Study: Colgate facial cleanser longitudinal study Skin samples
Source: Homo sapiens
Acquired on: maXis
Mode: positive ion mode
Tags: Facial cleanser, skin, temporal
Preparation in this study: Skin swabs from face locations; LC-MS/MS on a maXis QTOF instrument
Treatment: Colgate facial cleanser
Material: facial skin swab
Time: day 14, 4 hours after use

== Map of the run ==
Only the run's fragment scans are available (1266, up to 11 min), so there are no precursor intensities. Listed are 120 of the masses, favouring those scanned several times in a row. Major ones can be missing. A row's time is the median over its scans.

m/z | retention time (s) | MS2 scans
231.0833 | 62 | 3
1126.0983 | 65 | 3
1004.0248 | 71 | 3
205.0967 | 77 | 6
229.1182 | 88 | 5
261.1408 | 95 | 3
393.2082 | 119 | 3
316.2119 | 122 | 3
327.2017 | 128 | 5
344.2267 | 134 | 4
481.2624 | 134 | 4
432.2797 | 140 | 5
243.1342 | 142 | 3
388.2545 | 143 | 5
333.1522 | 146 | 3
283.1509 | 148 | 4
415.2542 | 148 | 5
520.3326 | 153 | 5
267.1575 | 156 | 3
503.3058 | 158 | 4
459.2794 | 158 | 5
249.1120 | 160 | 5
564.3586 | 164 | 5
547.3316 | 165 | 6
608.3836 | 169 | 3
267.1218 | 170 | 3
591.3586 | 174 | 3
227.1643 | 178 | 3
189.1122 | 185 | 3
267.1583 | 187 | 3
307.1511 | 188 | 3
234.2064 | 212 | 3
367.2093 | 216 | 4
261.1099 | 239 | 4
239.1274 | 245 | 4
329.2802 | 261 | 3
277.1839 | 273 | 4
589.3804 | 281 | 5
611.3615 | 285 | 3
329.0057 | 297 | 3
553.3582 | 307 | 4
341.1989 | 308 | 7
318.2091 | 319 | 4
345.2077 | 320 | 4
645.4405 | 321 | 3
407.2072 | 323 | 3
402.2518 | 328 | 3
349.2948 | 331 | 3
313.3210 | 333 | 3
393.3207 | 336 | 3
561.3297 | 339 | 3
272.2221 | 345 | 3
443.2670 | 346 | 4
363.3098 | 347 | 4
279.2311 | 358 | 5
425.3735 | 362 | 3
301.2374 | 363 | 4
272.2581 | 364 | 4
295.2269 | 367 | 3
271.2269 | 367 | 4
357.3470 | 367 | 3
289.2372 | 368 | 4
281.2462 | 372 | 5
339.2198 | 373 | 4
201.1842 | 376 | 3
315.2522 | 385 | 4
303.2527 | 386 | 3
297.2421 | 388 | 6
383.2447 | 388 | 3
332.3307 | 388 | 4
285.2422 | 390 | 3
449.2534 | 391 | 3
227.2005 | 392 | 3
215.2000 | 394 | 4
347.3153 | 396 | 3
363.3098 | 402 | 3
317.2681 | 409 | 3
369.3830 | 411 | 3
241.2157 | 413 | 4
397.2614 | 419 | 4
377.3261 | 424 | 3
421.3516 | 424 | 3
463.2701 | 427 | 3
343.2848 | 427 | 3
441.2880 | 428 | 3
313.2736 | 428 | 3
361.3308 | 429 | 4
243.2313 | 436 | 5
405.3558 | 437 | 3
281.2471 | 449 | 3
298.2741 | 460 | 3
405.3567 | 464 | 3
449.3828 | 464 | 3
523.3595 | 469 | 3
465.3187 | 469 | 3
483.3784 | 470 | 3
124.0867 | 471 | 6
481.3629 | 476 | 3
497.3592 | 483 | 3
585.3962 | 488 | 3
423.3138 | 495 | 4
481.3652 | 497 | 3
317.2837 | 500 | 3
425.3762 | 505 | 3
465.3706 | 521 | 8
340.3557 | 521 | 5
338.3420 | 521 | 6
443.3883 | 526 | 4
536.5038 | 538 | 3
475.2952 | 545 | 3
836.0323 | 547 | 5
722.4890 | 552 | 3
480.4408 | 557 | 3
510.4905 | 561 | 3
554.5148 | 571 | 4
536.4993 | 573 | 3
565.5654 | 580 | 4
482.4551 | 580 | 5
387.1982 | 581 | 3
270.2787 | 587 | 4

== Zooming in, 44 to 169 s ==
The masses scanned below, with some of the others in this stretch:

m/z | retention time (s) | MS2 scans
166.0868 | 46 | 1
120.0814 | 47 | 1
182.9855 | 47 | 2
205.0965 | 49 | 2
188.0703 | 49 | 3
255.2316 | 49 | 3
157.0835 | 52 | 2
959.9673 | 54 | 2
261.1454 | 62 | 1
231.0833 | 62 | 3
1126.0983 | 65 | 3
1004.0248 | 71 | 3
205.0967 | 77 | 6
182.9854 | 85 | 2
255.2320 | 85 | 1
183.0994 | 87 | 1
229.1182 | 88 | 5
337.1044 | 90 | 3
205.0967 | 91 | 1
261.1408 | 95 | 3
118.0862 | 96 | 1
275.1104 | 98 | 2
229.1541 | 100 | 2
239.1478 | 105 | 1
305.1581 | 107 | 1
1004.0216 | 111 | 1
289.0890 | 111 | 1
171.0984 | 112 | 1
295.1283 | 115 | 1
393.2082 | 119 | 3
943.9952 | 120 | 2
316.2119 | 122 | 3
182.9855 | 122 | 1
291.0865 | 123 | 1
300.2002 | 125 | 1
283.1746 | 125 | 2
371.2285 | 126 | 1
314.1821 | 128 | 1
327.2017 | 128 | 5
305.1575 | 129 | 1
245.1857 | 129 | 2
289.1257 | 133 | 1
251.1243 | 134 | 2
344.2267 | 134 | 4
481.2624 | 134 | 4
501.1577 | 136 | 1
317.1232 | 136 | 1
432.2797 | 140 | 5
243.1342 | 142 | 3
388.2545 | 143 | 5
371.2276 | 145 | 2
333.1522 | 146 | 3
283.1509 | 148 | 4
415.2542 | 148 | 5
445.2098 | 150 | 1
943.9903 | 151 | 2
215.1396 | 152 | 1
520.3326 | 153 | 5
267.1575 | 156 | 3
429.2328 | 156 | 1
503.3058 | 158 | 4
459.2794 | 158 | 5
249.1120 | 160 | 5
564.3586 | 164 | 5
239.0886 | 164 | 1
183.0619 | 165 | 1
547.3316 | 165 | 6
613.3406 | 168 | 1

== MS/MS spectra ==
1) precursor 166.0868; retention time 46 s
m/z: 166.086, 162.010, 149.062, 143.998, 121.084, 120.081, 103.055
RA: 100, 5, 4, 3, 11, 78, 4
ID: [M+H]+ of C9H11NO2, probably Phenylalanine, NC(Cc1ccccc1)C(=O)O. Likely class: Carboxylic acids and derivatives. This scan alone may not settle the call.
Peak assignments: 166.086 = C9H12NO2+ precursor; 120.081 = C8H10N+ phenylalanine immonium; 103.055 = C8H7+ (CH5NO2 lost)
Ranked candidates for C9H11NO2 [M+H]+: Phenylalanine, NC(Cc1ccccc1)C(=O)O: 0.89; not listed: 0.11

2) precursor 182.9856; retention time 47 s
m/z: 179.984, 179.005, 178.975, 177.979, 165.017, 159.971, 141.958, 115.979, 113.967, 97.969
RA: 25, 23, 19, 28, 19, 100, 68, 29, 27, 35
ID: Likely inorganic or metal-containing ion.

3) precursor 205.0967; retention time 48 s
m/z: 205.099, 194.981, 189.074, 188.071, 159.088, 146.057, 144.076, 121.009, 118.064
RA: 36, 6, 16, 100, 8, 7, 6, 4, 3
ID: Putatively Tryptophan (C11H12N2O2, [M+H]+): c1[nH]c2ccccc2c1CC(N)C(=O)O The spectrum does not separate it from O=C(O)CNCc1c[nH]c2ccccc12.
Peak assignments: 205.099 = C11H13N2O2+ precursor; 188.071 = C11H10NO2+ (NH3 lost); 118.064 = C8H8N+ (C3H5NO2 lost)

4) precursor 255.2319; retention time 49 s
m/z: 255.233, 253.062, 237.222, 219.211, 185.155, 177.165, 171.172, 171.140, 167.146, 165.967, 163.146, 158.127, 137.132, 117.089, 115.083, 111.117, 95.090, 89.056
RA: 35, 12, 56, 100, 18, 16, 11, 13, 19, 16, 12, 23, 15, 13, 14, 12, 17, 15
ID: Likely formula C16H30O2 ([M+H]+, ion C16H31O2+).

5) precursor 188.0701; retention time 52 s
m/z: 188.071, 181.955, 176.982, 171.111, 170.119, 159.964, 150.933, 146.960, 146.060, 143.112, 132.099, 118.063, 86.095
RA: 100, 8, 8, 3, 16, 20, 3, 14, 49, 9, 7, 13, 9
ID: Elutes with scan 1, and together they fit one molecule, C9H11NO2, as [M+H]+ there and [M+Na]+ here. Without that clue: Composition C11H10NO2+; not identified further.

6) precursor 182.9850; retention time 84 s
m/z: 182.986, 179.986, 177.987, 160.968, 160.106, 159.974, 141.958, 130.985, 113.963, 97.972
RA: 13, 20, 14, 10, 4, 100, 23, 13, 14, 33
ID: Likely inorganic or metal-containing ion.

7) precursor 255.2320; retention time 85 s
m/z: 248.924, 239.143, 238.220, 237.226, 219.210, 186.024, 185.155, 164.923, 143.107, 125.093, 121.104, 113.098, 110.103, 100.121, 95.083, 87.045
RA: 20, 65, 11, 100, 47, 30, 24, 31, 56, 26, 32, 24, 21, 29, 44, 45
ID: Likely formula C16H30O2 ([M+H]+, ion C16H31O2+). Some main peaks are unassigned, so the spectrum may be mixed.

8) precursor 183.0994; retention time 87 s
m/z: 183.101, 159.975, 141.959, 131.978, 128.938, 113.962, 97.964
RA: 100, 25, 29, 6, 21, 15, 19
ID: Likely inorganic or metal-containing ion. This scan alone may not settle the call.

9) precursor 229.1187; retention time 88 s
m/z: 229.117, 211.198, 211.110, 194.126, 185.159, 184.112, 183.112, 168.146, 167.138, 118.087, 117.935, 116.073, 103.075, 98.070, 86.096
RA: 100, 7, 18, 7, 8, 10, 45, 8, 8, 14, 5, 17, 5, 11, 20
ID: Composition C10H17N2O4+; not identified further. This scan alone may not settle the call.

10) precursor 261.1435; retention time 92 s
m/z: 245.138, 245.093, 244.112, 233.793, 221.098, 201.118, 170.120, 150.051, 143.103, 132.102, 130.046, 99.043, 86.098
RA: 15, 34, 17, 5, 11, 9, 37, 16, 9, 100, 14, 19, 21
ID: Precursor loses C5H7NO3 to 132.102. By mass alone: 86.098 C5H12N+. Often a marker: 86.098 (leucine or isoleucine immonium); isomers are possible.

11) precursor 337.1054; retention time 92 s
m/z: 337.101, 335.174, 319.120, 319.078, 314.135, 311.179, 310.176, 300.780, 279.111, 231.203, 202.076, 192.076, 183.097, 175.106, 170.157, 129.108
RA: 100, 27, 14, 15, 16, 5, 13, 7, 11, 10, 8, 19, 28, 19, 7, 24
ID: Best ion formula, uncertain: C18H18NaO5+. This ion alone may not settle the call. Some main peaks are unassigned, so the spectrum may be mixed.

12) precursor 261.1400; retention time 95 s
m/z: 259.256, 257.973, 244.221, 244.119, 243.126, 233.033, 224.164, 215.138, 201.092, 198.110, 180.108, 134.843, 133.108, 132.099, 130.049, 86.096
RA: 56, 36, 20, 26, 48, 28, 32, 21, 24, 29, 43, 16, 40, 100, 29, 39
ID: Precursor loses C5H7NO3 to 132.099. By mass alone: 86.096 C5H12N+. Often a marker: 86.096 (leucine or isoleucine immonium); isomers are possible.

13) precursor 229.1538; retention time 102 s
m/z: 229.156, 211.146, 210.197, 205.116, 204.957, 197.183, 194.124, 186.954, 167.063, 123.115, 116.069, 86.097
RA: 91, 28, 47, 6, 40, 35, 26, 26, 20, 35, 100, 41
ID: Best ion formula, uncertain: C11H21N2O3+.

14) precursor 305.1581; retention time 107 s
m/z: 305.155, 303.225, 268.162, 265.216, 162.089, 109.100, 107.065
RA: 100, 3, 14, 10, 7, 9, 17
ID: Best ion formula, uncertain: C12H26NaO7+. This ion alone may not settle the call.

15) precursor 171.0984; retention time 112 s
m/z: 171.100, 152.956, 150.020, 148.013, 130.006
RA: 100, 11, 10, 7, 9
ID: Best ion formula, uncertain: C7H16NaO3+. This scan alone may not settle the call.

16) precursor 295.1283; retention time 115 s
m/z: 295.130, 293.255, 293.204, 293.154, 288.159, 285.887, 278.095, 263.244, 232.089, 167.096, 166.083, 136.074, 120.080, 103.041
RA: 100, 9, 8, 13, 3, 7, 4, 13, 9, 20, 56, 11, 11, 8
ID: Likely formula C14H18N2O5 ([M+H]+, ion C14H19N2O5+). Likely class: Carboxylic acids and derivatives.
Peak assignments: 295.130 = C14H19N2O5+ precursor; 120.080 = C8H10N+ (C6H9NO5 lost)
Ranked candidates for C14H18N2O5 [M+H]+: Glutamylphenylalanine, NC(CCC(=O)NC(Cc1ccccc1)C(=O)O)C(=O)O: 0.43; CC(=O)NC(CO)C(=O)NC(Cc1ccccc1)C(=O)O: 0.04; 4-amino-4-[(1-carboxy-2-phenylethyl)carbamoyl]butanoic acid, NC(CCC(=O)O)C(=O)NC(Cc1ccccc1)C(=O)O: 0.04; not listed: 0.49

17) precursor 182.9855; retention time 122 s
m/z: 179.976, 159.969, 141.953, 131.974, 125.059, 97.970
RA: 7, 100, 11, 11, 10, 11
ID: Likely inorganic or metal-containing ion.

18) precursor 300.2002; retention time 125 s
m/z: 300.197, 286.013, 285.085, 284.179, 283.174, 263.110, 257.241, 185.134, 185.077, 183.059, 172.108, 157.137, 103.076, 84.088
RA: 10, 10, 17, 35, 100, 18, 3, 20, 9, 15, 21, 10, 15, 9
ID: [M+NH4]+ of C12H26O7, probably Hexaethylene glycol, OCCOCCOCCOCCOCCOCCO. This scan alone may not settle the call.
Peak assignments: 283.174 = C12H27O7+ (NH3 lost); 103.076 = C5H11O2+
Ranked candidates for C12H26O7 [M+NH4]+: Hexaethylene glycol, OCCOCCOCCOCCOCCOCCO: 0.87; not listed: 0.13

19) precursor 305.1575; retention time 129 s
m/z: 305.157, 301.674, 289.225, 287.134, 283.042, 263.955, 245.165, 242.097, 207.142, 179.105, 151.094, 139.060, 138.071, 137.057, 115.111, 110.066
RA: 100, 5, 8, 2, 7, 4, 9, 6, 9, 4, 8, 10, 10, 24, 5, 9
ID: Appears at about the same time as scan 18, and the two masses fit one molecule, C12H26O7, as [M+NH4]+ there and [M+Na]+ here. That would make the ion C12H26NaO7+.

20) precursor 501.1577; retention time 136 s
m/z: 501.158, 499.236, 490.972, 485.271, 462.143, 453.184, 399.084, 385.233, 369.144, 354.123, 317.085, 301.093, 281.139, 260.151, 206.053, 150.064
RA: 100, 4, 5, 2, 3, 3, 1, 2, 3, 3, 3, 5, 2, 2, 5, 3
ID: Best ion formula, uncertain: C20H30NaO13+. This scan alone may not settle the call.

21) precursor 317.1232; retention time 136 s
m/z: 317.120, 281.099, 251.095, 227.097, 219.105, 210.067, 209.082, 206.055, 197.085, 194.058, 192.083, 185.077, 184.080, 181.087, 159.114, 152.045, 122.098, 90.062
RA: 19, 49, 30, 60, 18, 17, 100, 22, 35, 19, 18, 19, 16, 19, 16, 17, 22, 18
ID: Composition C14H21O8+; not identified further. This scan alone may not settle the call. Some main peaks are unassigned, so the spectrum may be mixed.

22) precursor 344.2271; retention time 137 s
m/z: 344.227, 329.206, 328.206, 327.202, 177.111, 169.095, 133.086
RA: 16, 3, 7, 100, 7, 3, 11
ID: [M+NH4]+ of C14H30O8, probably heptaethylene glycol, OCCOCCOCCOCCOCCOCCOCCO.
Peak assignments: 344.227 = C14H34NO8+ precursor; 327.202 = C14H31O8+ (NH3 lost); 177.111 = C8H17O4+; 133.086 = C6H13O3+
Ranked candidates for C14H30O8 [M+NH4]+: heptaethylene glycol, OCCOCCOCCOCCOCCOCCOCCO: 0.77; not listed: 0.23

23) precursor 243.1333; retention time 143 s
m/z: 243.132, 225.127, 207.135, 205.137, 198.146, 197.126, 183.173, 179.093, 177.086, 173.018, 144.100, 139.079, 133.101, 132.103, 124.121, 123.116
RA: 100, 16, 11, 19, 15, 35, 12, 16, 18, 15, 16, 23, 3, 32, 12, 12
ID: Likely formula C11H18N2O4 ([M+H]+, ion C11H19N2O4+).

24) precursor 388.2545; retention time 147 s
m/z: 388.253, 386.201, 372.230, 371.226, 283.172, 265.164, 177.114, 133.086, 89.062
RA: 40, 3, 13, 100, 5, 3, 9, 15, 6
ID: [M+NH4]+ of C16H34O9, probably Octaethylene glycol, OCCOCCOCCOCCOCCOCCOCCOCCO. This scan alone may not settle the call.
Peak assignments: 388.253 = C16H38NO9+ precursor; 371.226 = C16H35O9+ (NH3 lost); 133.086 = C6H13O3+
Ranked candidates for C16H34O9 [M+NH4]+: Octaethylene glycol, OCCOCCOCCOCCOCCOCCOCCOCCO: 0.84; not listed: 0.16

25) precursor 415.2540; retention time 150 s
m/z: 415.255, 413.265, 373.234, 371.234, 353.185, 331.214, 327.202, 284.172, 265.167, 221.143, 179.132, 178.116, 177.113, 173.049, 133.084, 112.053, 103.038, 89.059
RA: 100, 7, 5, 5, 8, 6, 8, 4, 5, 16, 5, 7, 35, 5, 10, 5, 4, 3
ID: [M+H]+ of C18H38O10, probably Nonaethylene glycol, OCCOCCOCCOCCOCCOCCOCCOCCOCCO.

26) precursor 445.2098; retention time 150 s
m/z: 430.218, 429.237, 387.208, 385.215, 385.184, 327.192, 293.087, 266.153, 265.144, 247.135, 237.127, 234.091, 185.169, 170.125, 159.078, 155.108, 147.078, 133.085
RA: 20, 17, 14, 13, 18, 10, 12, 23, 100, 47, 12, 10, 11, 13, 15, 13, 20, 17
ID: Composition C21H33O10+; not identified further. This scan alone may not settle the call.

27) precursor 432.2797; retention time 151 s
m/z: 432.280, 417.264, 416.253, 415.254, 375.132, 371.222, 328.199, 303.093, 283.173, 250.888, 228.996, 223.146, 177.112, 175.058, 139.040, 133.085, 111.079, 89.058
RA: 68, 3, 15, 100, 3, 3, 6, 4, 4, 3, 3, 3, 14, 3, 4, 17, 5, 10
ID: [M+NH4]+ of C18H38O10, probably Nonaethylene glycol, OCCOCCOCCOCCOCCOCCOCCOCCOCCO. Likely class: Organooxygen compounds.
Peak assignments: 432.280 = C18H42NO10+ precursor; 415.254 = C18H39O10+ (NH3 lost); 177.112 = C8H17O4+; 133.085 = C6H13O3+; 111.079 = C7H11O+; 89.058 = C4H9O2+
Ranked candidates for C18H38O10 [M+NH4]+: Nonaethylene glycol, OCCOCCOCCOCCOCCOCCOCCOCCOCCO: 0.83; not listed: 0.17

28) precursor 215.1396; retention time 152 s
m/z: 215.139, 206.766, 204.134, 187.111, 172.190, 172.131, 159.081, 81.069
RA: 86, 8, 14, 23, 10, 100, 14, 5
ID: Composition C10H19N2O3+; not identified further. This scan alone may not settle the call. Some main peaks are unassigned, so the spectrum may be mixed.

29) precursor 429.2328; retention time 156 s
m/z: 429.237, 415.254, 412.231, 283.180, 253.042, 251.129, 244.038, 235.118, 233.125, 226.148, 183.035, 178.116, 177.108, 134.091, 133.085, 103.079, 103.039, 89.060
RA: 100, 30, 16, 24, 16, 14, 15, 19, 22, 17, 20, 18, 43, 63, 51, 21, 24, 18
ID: By mass alone: 89.060 C4H9O2+. Often a marker: 89.060 (polyethylene glycol unit); isomers are possible.

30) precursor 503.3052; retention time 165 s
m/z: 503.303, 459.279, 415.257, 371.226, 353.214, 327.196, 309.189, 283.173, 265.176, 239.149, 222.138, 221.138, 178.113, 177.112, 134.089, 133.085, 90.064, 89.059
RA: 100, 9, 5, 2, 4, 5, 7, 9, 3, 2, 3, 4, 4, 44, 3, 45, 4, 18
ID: Formula C22H46O12, ion [M+H]+. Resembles undecaethylene glycol (OCCOCCOCCOCCOCCOCCOCCOCCOCCOCCOCCO) but not peak for peak; possibly an isomer.
Peak assignments: 503.303 = C22H47O12+ precursor; 283.173 = C12H27O7+; 239.149 = C10H23O6+; 221.138 = C10H21O5+; 177.112 = C8H17O4+; 133.085 = C6H13O3+; 89.059 = C4H9O2+

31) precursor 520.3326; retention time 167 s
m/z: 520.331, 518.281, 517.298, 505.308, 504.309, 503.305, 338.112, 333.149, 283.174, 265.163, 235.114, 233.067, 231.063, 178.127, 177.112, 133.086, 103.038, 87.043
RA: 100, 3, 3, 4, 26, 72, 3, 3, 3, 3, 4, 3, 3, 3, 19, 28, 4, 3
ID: Appears at about the same time as scan 30, and together they fit one molecule, C22H46O12, as [M+H]+ there and [M+NH4]+ here. [M+NH4]+ of C22H46O12, probably undecaethylene glycol, OCCOCCOCCOCCOCCOCCOCCOCCOCCOCCOCCO.
Peak assignments: 520.331 = C22H50NO12+ precursor; 503.305 = C22H47O12+ (NH3 lost); 283.174 = C12H27O7+; 265.163 = C12H25O6+; 177.112 = C8H17O4+; 133.086 = C6H13O3+; 103.038 = C4H7O3+
Ranked candidates for C22H46O12 [M+NH4]+: undecaethylene glycol, OCCOCCOCCOCCOCCOCCOCCOCCOCCOCCOCCO: 0.80; not listed: 0.20

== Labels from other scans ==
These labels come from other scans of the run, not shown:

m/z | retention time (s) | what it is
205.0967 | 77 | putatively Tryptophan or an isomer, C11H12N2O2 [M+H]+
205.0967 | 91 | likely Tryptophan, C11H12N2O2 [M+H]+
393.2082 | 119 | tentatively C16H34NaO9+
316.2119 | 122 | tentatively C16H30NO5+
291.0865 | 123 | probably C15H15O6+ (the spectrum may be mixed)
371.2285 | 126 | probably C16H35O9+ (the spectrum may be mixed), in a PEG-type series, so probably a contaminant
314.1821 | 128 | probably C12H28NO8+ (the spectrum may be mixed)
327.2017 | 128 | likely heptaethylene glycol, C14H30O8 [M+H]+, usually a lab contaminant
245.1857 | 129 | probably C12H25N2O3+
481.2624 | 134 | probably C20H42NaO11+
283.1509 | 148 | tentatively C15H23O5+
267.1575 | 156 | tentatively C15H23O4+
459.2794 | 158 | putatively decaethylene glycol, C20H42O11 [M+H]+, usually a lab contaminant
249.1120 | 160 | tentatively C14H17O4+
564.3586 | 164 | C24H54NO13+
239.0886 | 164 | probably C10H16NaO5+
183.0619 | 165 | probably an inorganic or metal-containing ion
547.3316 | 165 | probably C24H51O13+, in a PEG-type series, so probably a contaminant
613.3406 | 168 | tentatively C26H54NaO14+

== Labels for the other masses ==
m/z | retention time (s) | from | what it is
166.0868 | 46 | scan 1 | likely Phenylalanine, C9H11NO2 [M+H]+
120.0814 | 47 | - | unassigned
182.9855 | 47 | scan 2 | probably an inorganic or metal-containing ion
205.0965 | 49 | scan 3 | putatively Tryptophan or an isomer, C11H12N2O2 [M+H]+
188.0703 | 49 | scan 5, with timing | probably C11H10NO2+, though it may just be [M+Na]+ of the molecule that gives 166.0868 (likely Phenylalanine)
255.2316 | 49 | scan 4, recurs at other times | probably C16H30O2 [M+H]+ (perhaps background, or a peak's tail)
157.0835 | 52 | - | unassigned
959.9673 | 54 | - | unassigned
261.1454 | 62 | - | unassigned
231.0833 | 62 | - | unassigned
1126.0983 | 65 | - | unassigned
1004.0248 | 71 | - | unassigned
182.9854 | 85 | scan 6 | probably an inorganic or metal-containing ion
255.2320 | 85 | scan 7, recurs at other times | probably C16H30O2 [M+H]+ (the spectrum may be mixed) (perhaps background, or a peak's tail)
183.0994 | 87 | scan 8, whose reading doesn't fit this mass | unassigned
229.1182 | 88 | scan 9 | probably C10H17N2O4+
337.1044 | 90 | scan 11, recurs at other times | tentatively C18H18NaO5+ (the spectrum may be mixed) (perhaps background, or a peak's tail)
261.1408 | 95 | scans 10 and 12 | unassigned
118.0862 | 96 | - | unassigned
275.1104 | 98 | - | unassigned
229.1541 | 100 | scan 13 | tentatively C11H21N2O3+
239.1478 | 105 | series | probably a PEG-type polymer or detergent, in a series 44.026 Da apart in neutral mass
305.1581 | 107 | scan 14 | tentatively C12H26NaO7+
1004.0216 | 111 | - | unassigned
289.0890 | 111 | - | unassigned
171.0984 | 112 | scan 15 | tentatively C7H16NaO3+
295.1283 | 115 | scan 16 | probably C14H18N2O5 [M+H]+
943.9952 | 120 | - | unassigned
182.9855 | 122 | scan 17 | probably an inorganic or metal-containing ion
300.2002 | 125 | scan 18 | likely Hexaethylene glycol, C12H26O7 [M+NH4]+, usually a lab contaminant
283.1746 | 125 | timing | probably [M+H]+ of the molecule that gives 300.2002 (likely Hexaethylene glycol), usually a lab contaminant
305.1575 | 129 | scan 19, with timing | probably [M+Na]+ of the molecule that gives 300.2002 (likely Hexaethylene glycol), usually a lab contaminant
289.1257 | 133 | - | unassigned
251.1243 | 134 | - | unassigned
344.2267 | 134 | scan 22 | likely heptaethylene glycol, C14H30O8 [M+NH4]+, usually a lab contaminant
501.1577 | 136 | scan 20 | tentatively C20H30NaO13+
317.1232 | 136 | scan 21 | probably C14H21O8+ (the spectrum may be mixed)
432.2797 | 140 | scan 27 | likely Nonaethylene glycol, C18H38O10 [M+NH4]+, usually a lab contaminant
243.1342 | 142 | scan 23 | probably C11H18N2O4 [M+H]+
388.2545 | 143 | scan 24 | likely Octaethylene glycol, C16H34O9 [M+NH4]+, usually a lab contaminant
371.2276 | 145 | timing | probably [M+H]+ of the molecule that gives 388.2545 (likely Octaethylene glycol), usually a lab contaminant
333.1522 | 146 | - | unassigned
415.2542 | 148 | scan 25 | likely Nonaethylene glycol, C18H38O10 [M+H]+, usually a lab contaminant
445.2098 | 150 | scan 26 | probably C21H33O10+
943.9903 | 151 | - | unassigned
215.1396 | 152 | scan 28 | probably C10H19N2O3+ (the spectrum may be mixed)
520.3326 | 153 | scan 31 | likely undecaethylene glycol, C22H46O12 [M+NH4]+, usually a lab contaminant
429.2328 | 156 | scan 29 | unassigned
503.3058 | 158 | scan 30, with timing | probably [M+H]+ of the molecule that gives 520.3326 (likely undecaethylene glycol), usually a lab contaminant

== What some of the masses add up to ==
- At 125 s, 3 masses probably come from one molecule, likely Hexaethylene glycol (C12H26O7), usually a lab contaminant: 300.2002 [M+NH4]+, 283.1746 [M+H]+ and 305.1575 [M+Na]+.
- At 143 s, 2 masses probably come from one molecule, likely Octaethylene glycol (C16H34O9), usually a lab contaminant: 388.2545 [M+NH4]+ and 371.2276 [M+H]+.
- At 153 s, 2 masses probably come from one molecule, likely undecaethylene glycol (C22H46O12), usually a lab contaminant: 520.3326 [M+NH4]+ and 503.3058 [M+H]+.